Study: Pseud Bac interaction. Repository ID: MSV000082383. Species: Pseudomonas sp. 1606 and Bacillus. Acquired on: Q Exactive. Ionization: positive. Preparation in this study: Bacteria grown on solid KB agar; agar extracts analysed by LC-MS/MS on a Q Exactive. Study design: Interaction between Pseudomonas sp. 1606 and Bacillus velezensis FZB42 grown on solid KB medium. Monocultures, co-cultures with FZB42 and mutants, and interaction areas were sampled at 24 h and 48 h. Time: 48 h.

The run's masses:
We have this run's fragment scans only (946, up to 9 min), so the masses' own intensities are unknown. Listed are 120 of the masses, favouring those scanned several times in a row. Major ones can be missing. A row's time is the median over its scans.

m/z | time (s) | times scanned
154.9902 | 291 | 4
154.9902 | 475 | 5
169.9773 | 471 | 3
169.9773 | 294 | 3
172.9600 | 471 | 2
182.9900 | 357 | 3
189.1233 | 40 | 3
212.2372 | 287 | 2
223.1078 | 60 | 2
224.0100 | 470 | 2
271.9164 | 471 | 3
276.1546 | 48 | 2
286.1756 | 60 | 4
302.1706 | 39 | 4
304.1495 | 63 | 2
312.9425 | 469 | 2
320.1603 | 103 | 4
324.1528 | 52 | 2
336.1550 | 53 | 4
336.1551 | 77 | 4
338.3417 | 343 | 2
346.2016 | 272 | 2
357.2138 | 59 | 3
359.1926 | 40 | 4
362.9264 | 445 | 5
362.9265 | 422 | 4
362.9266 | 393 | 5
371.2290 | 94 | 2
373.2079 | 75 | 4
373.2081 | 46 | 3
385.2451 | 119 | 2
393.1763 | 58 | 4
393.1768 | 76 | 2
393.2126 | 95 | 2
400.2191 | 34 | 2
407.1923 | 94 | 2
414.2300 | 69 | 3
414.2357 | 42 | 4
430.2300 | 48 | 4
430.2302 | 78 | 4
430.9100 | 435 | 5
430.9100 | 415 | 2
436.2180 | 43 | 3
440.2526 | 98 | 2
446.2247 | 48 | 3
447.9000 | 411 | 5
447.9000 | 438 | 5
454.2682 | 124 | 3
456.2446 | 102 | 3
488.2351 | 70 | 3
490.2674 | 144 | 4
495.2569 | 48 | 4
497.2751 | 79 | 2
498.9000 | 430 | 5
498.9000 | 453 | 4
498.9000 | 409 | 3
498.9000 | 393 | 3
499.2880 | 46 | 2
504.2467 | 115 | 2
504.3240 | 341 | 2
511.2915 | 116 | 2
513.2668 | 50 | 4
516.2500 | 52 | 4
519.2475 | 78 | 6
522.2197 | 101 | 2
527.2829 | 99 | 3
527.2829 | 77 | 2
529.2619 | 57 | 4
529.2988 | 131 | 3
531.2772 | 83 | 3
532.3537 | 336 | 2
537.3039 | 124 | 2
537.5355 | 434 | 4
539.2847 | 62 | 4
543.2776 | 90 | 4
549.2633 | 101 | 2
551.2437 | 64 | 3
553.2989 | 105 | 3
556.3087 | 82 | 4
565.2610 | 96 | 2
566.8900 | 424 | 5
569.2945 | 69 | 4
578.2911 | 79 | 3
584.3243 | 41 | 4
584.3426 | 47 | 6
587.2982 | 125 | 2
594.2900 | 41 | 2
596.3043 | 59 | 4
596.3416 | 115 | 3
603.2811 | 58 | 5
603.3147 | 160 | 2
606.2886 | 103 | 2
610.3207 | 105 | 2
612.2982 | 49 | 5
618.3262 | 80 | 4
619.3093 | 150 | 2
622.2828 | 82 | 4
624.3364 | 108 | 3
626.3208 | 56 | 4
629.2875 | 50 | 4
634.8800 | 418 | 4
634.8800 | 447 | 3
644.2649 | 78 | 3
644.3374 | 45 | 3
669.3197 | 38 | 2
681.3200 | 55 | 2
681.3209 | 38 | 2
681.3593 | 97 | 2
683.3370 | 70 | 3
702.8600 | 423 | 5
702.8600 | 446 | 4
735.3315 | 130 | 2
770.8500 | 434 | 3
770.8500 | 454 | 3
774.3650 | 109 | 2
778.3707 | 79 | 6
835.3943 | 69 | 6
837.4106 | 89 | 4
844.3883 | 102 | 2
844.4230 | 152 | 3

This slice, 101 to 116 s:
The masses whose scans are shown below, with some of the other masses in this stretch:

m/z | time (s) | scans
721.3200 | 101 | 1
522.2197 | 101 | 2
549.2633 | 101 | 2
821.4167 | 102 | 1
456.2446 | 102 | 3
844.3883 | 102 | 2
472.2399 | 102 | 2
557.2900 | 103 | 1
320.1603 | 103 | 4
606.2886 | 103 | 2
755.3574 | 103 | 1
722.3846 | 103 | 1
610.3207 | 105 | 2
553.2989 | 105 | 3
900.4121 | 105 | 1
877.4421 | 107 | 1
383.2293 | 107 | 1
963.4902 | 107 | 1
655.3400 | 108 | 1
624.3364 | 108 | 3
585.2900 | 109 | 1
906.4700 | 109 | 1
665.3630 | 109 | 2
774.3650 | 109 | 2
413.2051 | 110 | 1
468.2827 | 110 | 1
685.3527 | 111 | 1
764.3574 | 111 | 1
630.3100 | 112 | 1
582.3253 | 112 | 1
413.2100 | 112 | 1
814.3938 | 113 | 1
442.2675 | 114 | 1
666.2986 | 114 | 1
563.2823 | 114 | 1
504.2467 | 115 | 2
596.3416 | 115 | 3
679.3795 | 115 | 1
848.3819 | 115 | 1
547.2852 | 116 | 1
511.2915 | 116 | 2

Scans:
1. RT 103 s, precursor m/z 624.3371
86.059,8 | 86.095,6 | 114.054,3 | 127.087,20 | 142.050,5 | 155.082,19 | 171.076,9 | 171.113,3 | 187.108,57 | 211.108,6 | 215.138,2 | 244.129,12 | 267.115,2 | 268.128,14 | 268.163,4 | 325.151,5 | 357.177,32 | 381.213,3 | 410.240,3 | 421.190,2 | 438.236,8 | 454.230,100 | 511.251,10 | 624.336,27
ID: Likely formula C28H45N7O9 ([M+H]+, ion C28H46N7O9+).
Peaks:
624.336 C28H46N7O9+ (precursor)
511.251 C22H35N6O8+
454.230 C20H32N5O7+
357.177 C15H25N4O6+
244.129 C10H18N3O4+
211.108 C10H15N2O3+
187.108 C8H15N2O3+
171.076 C7H11N2O3+
155.082 C7H11N2O2+
142.050 C6H8NO3+
127.087 C6H11N2O+

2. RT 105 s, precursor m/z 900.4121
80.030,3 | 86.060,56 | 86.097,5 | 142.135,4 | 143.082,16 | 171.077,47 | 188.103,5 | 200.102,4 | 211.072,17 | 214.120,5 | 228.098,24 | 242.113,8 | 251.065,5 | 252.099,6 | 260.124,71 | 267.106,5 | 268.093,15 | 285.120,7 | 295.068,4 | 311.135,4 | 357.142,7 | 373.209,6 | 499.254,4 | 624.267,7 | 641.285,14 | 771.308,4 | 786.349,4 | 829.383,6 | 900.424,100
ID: Low-mass fragments fit 171.077 C7H11N2O3+, 143.082 C6H11N2O2+, 86.097 C5H12N+, 86.060 C4H8NO+. No confident formula. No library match.

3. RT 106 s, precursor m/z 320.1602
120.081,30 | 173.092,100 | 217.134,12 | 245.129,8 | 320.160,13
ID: Likely Phe-Pro-Gly, NC(Cc1ccccc1)C(=O)N1CCCC1C(=O)NCC(=O)O or a close isomer (C16H21N3O4, [M+H]+).
Peaks:
320.160 C16H22N3O4+ (precursor)
245.129 C14H17N2O2+
217.134 C13H17N2O+
173.092 C7H13N2O3+
120.081 C8H10N+

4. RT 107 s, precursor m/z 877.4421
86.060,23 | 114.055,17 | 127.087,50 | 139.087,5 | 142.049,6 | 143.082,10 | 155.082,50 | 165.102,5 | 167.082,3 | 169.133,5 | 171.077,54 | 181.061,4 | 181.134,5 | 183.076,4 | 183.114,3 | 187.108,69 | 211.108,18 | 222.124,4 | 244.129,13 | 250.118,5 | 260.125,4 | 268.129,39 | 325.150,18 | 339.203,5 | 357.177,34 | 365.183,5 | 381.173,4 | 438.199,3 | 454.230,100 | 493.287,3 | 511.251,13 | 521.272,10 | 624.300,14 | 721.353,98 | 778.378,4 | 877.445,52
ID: Tentative composition C39H61N10O13+.
Peaks:
877.445 C39H61N10O13+ (precursor)
268.129 C12H18N3O4+
250.118 C12H16N3O3+
244.129 C10H18N3O4+
222.124 C11H16N3O2+
211.108 C10H15N2O3+
187.108 C8H15N2O3+
181.134 C10H17N2O+
181.061 C8H9N2O3+
171.077 C7H11N2O3+
169.133 C9H17N2O+
165.102 C9H13N2O+
155.082 C7H11N2O2+
143.082 C6H11N2O2+
142.049 C6H8NO3+
139.087 C7H11N2O+
127.087 C6H11N2O+
114.055 C5H8NO2+
86.060 C4H8NO+

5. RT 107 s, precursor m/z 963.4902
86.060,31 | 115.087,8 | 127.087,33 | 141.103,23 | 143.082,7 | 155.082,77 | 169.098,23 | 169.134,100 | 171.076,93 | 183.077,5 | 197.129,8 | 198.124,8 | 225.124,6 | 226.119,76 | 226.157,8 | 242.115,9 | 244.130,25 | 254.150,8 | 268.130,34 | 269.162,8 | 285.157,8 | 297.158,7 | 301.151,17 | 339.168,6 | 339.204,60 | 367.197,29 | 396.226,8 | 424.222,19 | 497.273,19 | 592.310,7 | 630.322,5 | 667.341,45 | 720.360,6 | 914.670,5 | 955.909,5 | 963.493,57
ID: Tentative composition C42H67N12O14+.
Peaks:
963.493 C42H67N12O14+ (precursor)
396.226 C19H26N9O+
339.168 C16H19N8O+
254.150 C12H20N3O3+
244.130 C11H14N7+
226.119 C10H16N3O3+
225.124 C11H17N2O3+
198.124 C9H16N3O2+
197.129 C10H17N2O2+
183.077 C8H11N2O3+
171.076 C7H11N2O3+
169.134 C9H17N2O+
169.098 C8H13N2O2+
155.082 C7H11N2O2+
143.082 C6H11N2O2+
141.103 C7H13N2O+
127.087 C6H11N2O+
115.087 C5H11N2O+
86.060 C4H8NO+

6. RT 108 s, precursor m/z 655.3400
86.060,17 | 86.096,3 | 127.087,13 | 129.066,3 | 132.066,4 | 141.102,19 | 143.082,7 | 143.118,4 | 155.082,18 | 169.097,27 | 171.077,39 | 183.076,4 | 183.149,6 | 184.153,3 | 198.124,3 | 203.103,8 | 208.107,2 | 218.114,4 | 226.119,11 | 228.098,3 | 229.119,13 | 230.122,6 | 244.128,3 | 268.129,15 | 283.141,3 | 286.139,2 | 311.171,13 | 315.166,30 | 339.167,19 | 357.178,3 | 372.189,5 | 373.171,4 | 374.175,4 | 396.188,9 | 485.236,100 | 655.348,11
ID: Likely formula C28H46N8O10 ([M+H]+, ion C28H47N8O10+).
Peaks:
655.348 C28H47N8O10+ (precursor)
485.236 C20H33N6O8+
372.189 C15H26N5O6+
268.129 C12H18N3O4+
229.119 C10H17N2O4+
226.119 C10H16N3O3+
203.103 C8H15N2O4+
183.149 C10H19N2O+
171.077 C7H11N2O3+
169.097 C8H13N2O2+
155.082 C7H11N2O2+
143.118 C7H15N2O+
143.082 C6H11N2O2+
141.102 C7H13N2O+
132.066 C5H10NO3+
127.087 C6H11N2O+
86.060 C4H8NO+

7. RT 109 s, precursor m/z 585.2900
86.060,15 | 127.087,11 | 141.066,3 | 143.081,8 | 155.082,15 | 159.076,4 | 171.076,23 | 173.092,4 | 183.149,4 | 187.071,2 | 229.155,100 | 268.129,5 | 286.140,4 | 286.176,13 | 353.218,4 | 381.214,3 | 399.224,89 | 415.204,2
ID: Likely formula C25H40N6O10 ([M+H]+, ion C25H41N6O10+). Class: Carboxylic acids and derivatives.
Peaks:
286.176 C13H24N3O4+
268.129 C12H18N3O4+
229.155 C11H21N2O3+
183.149 C10H19N2O+
173.092 C7H13N2O3+
171.076 C7H11N2O3+
155.082 C7H11N2O2+
143.081 C6H11N2O2+
127.087 C6H11N2O+
86.060 C4H8NO+

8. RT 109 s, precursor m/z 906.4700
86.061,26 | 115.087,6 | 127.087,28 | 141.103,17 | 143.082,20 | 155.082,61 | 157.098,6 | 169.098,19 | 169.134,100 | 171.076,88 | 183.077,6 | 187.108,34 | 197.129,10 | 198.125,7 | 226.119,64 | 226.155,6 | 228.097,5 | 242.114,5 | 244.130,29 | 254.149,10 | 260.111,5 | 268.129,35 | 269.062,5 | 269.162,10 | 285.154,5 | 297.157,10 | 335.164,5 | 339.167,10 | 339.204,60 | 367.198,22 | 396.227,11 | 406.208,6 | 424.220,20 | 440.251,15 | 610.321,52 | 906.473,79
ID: Low-mass fragments fit 171.076 C7H11N2O3+, 169.134 C9H17N2O+, 155.082 C7H11N2O2+, 141.103 C7H13N2O+, 127.087 C6H11N2O+, 115.087 C5H11N2O+, 86.061 C4H8NO+. No confident formula. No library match.

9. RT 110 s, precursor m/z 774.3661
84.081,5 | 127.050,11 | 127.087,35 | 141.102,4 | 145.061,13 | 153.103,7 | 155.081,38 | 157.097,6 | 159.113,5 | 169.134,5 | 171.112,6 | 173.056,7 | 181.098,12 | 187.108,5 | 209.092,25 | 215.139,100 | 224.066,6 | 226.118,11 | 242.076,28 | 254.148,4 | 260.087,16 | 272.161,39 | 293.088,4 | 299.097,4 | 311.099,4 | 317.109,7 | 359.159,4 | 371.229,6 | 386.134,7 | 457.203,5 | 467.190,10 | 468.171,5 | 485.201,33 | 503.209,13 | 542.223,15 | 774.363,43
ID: Low-mass fragments fit 173.056 C6H9N2O4+, 159.113 C7H15N2O2+, 157.097 C7H13N2O2+, 155.081 C7H11N2O2+, 153.103 C8H13N2O+, 145.061 C5H9N2O3+, 127.087 C6H11N2O+, 127.050 C5H7N2O2+. No confident formula. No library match.

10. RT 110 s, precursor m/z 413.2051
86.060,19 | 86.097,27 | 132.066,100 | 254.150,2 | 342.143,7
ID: Likely formula C18H28N4O7 ([M+H]+, ion C18H29N4O7+).
Peaks:
132.066 C5H10NO3+
86.097 C5H12N+
86.060 C4H8NO+

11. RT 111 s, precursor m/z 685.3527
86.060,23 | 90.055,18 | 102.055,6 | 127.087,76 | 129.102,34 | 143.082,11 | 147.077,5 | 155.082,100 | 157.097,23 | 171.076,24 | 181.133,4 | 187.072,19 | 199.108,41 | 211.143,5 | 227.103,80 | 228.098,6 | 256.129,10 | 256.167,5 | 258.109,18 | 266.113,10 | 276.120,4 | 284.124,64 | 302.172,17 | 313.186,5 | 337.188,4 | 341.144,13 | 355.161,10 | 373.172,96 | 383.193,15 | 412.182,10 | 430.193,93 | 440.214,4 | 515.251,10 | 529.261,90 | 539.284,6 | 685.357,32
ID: Tentative composition C29H49N8O11+.
Peaks:
685.357 C29H49N8O11+ (precursor)
529.261 C22H37N6O9+
430.193 C17H28N5O8+
383.193 C17H27N4O6+
341.144 C13H25O10+
284.124 C12H18N3O5+
266.113 C12H16N3O4+
256.167 C12H22N3O3+
256.129 C11H18N3O4+
227.103 C10H15N2O4+
211.143 C11H19N2O2+
199.108 C9H15N2O3+
187.072 C7H11N2O4+
181.133 C10H17N2O+
171.076 C7H11N2O3+
157.097 C7H13N2O2+
155.082 C7H11N2O2+
147.077 C5H11N2O3+
143.082 C6H11N2O2+
129.102 C6H13N2O+
127.087 C6H11N2O+
102.055 C4H8NO2+
90.055 C3H8NO2+
86.060 C4H8NO+

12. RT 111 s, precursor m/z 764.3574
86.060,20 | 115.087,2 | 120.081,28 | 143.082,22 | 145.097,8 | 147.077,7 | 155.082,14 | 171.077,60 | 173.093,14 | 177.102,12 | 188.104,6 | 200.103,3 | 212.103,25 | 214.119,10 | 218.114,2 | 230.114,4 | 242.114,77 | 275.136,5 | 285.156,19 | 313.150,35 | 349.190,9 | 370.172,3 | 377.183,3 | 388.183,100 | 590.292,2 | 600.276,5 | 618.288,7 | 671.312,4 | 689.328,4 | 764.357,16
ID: Tentative composition C33H50N9O12+.
Peaks:
764.357 C33H50N9O12+ (precursor)
689.328 C31H45N8O10+
618.288 C28H40N7O9+
349.190 C18H21N8+
275.136 C11H15N8O+
242.114 C10H16N3O4+
214.119 C9H16N3O3+
212.103 C9H14N3O3+
188.104 C7H14N3O3+
177.102 C10H13N2O+
173.093 C7H13N2O3+
171.077 C7H11N2O3+
155.082 C7H11N2O2+
147.077 C5H11N2O3+
145.097 C6H13N2O2+
143.082 C6H11N2O2+
120.081 C8H10N+
86.060 C4H8NO+

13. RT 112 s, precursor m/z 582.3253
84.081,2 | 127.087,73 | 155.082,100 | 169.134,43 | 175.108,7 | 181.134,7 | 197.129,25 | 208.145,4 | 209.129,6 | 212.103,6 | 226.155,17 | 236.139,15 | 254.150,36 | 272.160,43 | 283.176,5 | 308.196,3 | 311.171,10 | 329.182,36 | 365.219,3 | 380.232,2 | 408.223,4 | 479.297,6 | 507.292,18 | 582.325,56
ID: Likely formula C26H43N7O8 ([M+H]+, ion C26H44N7O8+). A better scan would help confirm this.
Peaks:
582.325 C26H44N7O8+ (precursor)
507.292 C24H39N6O6+
479.297 C23H39N6O5+
329.182 C14H25N4O5+
272.160 C12H22N3O4+
254.150 C12H20N3O3+
236.139 C12H18N3O2+
226.155 C11H20N3O2+
212.103 C9H14N3O3+
209.129 C11H17N2O2+
197.129 C10H17N2O2+
181.134 C10H17N2O+
175.108 C7H15N2O3+
169.134 C9H17N2O+
155.082 C7H11N2O2+
127.087 C6H11N2O+
Possible structures for C26H43N7O8 [M+H]+ (probability):
CC(C)C(NC(=O)C1CCCN1C(=O)CN)C(=O)NCC(=O)N1CCCC1C(=O)NC(C(=O)NCC(=O)O)C(C)C (in silico) (0.15)
other (0.85)

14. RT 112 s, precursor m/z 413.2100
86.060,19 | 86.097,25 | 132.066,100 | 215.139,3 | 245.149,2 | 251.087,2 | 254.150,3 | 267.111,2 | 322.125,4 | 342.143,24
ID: Low-mass fragments fit 132.066 C5H10NO3+, 86.097 C5H12N+, 86.060 C4H8NO+. Commonly read as 86.097 (leucine or isoleucine immonium), though other structures fit. Candidate ion formulas, none certain: C20H33N2O5S+ 0.10. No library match.

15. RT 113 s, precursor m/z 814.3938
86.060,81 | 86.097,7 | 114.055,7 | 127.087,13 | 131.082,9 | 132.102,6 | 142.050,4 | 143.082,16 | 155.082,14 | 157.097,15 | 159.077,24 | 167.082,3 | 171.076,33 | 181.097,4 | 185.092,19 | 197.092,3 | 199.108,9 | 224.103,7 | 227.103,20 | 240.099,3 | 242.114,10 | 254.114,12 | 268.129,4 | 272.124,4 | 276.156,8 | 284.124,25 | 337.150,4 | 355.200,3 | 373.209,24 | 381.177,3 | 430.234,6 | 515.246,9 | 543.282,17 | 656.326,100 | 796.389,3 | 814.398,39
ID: Low-mass fragments fit 171.076 C7H11N2O3+, 159.077 C6H11N2O3+, 157.097 C7H13N2O2+, 155.082 C7H11N2O2+, 143.082 C6H11N2O2+, 132.102 C6H14NO2+, 131.082 C5H11N2O2+, 127.087 C6H11N2O+, 114.055 C5H8NO2+, 86.097 C5H12N+, 86.060 C4H8NO+. No confident formula. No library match.

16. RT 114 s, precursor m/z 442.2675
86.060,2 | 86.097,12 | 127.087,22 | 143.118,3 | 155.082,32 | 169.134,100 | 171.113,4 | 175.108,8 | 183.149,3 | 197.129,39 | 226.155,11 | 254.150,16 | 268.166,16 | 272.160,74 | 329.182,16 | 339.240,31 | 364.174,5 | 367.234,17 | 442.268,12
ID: [M+H]+ of C20H35N5O6; a weak lead is CCC(C)C(N)C(=O)N1CCCC1C(=O)NCC(=O)NC(C(=O)NCC(=O)O)C(C)C or something close to it. Class: Polypeptides.
Peaks:
442.268 C20H36N5O6+ (precursor)
367.234 C18H31N4O4+
339.240 C17H31N4O3+
329.182 C14H25N4O5+
272.160 C12H22N3O4+
268.166 C13H22N3O3+
254.150 C12H20N3O3+
226.155 C11H20N3O2+
197.129 C10H17N2O2+
175.108 C7H15N2O3+
169.134 C9H17N2O+
155.082 C7H11N2O2+
127.087 C6H11N2O+
86.097 C5H12N+

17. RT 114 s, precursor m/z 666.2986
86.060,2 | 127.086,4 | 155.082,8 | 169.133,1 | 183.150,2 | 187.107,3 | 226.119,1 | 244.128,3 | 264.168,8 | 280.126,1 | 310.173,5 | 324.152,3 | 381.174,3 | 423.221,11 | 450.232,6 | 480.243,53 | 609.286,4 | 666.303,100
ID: Low-mass fragments fit 155.082 C7H11N2O2+, 127.086 C6H11N2O+. No confident formula. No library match.

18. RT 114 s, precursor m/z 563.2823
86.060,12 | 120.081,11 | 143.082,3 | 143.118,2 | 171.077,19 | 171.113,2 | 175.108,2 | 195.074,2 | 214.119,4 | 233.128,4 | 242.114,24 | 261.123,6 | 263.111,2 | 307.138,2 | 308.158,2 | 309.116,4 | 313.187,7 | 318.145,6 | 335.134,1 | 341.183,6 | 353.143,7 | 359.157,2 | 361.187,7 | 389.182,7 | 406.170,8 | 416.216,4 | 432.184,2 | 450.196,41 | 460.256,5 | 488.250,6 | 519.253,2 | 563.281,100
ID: Likely formula C24H40N6O8 ([M+Na]+, ion C24H40N6NaO8+).
Peaks:
563.281 C24H40N6NaO8+ (precursor)
519.253 C22H36N6NaO7+
460.256 C23H34N5O5+
450.196 C18H29N5NaO7+
432.184 C18H27N5NaO6+
416.216 C20H31N3NaO5+
406.170 C16H25N5NaO6+
389.182 C19H25N4O5+
353.143 C13H22N4NaO6+
318.145 C16H20N3O4+
263.111 C10H16N4NaO3+
261.123 C14H17N2O3+
242.114 C10H16N3O4+
233.128 C13H17N2O2+
214.119 C9H16N3O3+
175.108 C7H15N2O3+
171.113 C8H15N2O2+
171.077 C7H11N2O3+
143.118 C7H15N2O+
143.082 C6H11N2O2+
120.081 C8H10N+
86.060 C4H8NO+

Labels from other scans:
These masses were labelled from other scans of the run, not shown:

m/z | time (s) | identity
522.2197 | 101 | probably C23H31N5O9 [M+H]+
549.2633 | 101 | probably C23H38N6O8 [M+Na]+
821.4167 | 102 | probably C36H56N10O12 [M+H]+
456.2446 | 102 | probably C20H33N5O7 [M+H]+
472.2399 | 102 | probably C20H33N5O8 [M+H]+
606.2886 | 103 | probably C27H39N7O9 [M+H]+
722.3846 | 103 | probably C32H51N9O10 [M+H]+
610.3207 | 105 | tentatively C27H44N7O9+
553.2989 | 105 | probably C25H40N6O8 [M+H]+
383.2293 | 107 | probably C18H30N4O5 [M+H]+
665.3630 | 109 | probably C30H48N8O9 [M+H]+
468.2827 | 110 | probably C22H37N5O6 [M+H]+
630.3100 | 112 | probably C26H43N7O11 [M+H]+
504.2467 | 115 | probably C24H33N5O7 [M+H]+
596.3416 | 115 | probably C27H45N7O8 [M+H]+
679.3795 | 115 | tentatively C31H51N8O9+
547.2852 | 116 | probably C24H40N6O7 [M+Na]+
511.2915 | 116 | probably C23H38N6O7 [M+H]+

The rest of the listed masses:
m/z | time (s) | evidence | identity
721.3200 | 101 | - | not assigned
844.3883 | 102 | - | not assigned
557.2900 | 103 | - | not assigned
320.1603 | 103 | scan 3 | likely Phe-Pro-Gly or an isomer, C16H21N3O4 [M+H]+
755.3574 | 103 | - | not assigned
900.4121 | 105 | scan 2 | not assigned
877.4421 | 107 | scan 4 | tentatively C39H61N10O13+
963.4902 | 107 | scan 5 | tentatively C42H67N12O14+
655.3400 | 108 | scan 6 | probably C28H46N8O10 [M+H]+
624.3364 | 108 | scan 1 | probably C28H45N7O9 [M+H]+
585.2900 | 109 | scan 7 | probably C25H40N6O10 [M+H]+
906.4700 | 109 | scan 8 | not assigned
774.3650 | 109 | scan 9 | not assigned
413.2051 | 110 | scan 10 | probably C18H28N4O7 [M+H]+
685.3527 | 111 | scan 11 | tentatively C29H49N8O11+
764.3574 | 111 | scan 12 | tentatively C33H50N9O12+
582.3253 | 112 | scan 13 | probably C26H43N7O8 [M+H]+
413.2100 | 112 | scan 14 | not assigned
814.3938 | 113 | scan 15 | not assigned
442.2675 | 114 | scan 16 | tentatively CCC(C)C(N)C(=O)N1CCCC1C(=O)NCC(=O)NC(C(=O)NCC(=O)O)C(C)C or an isomer, C20H35N5O6 [M+H]+
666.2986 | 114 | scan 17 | not assigned
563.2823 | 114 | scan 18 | probably C24H40N6O8 [M+Na]+
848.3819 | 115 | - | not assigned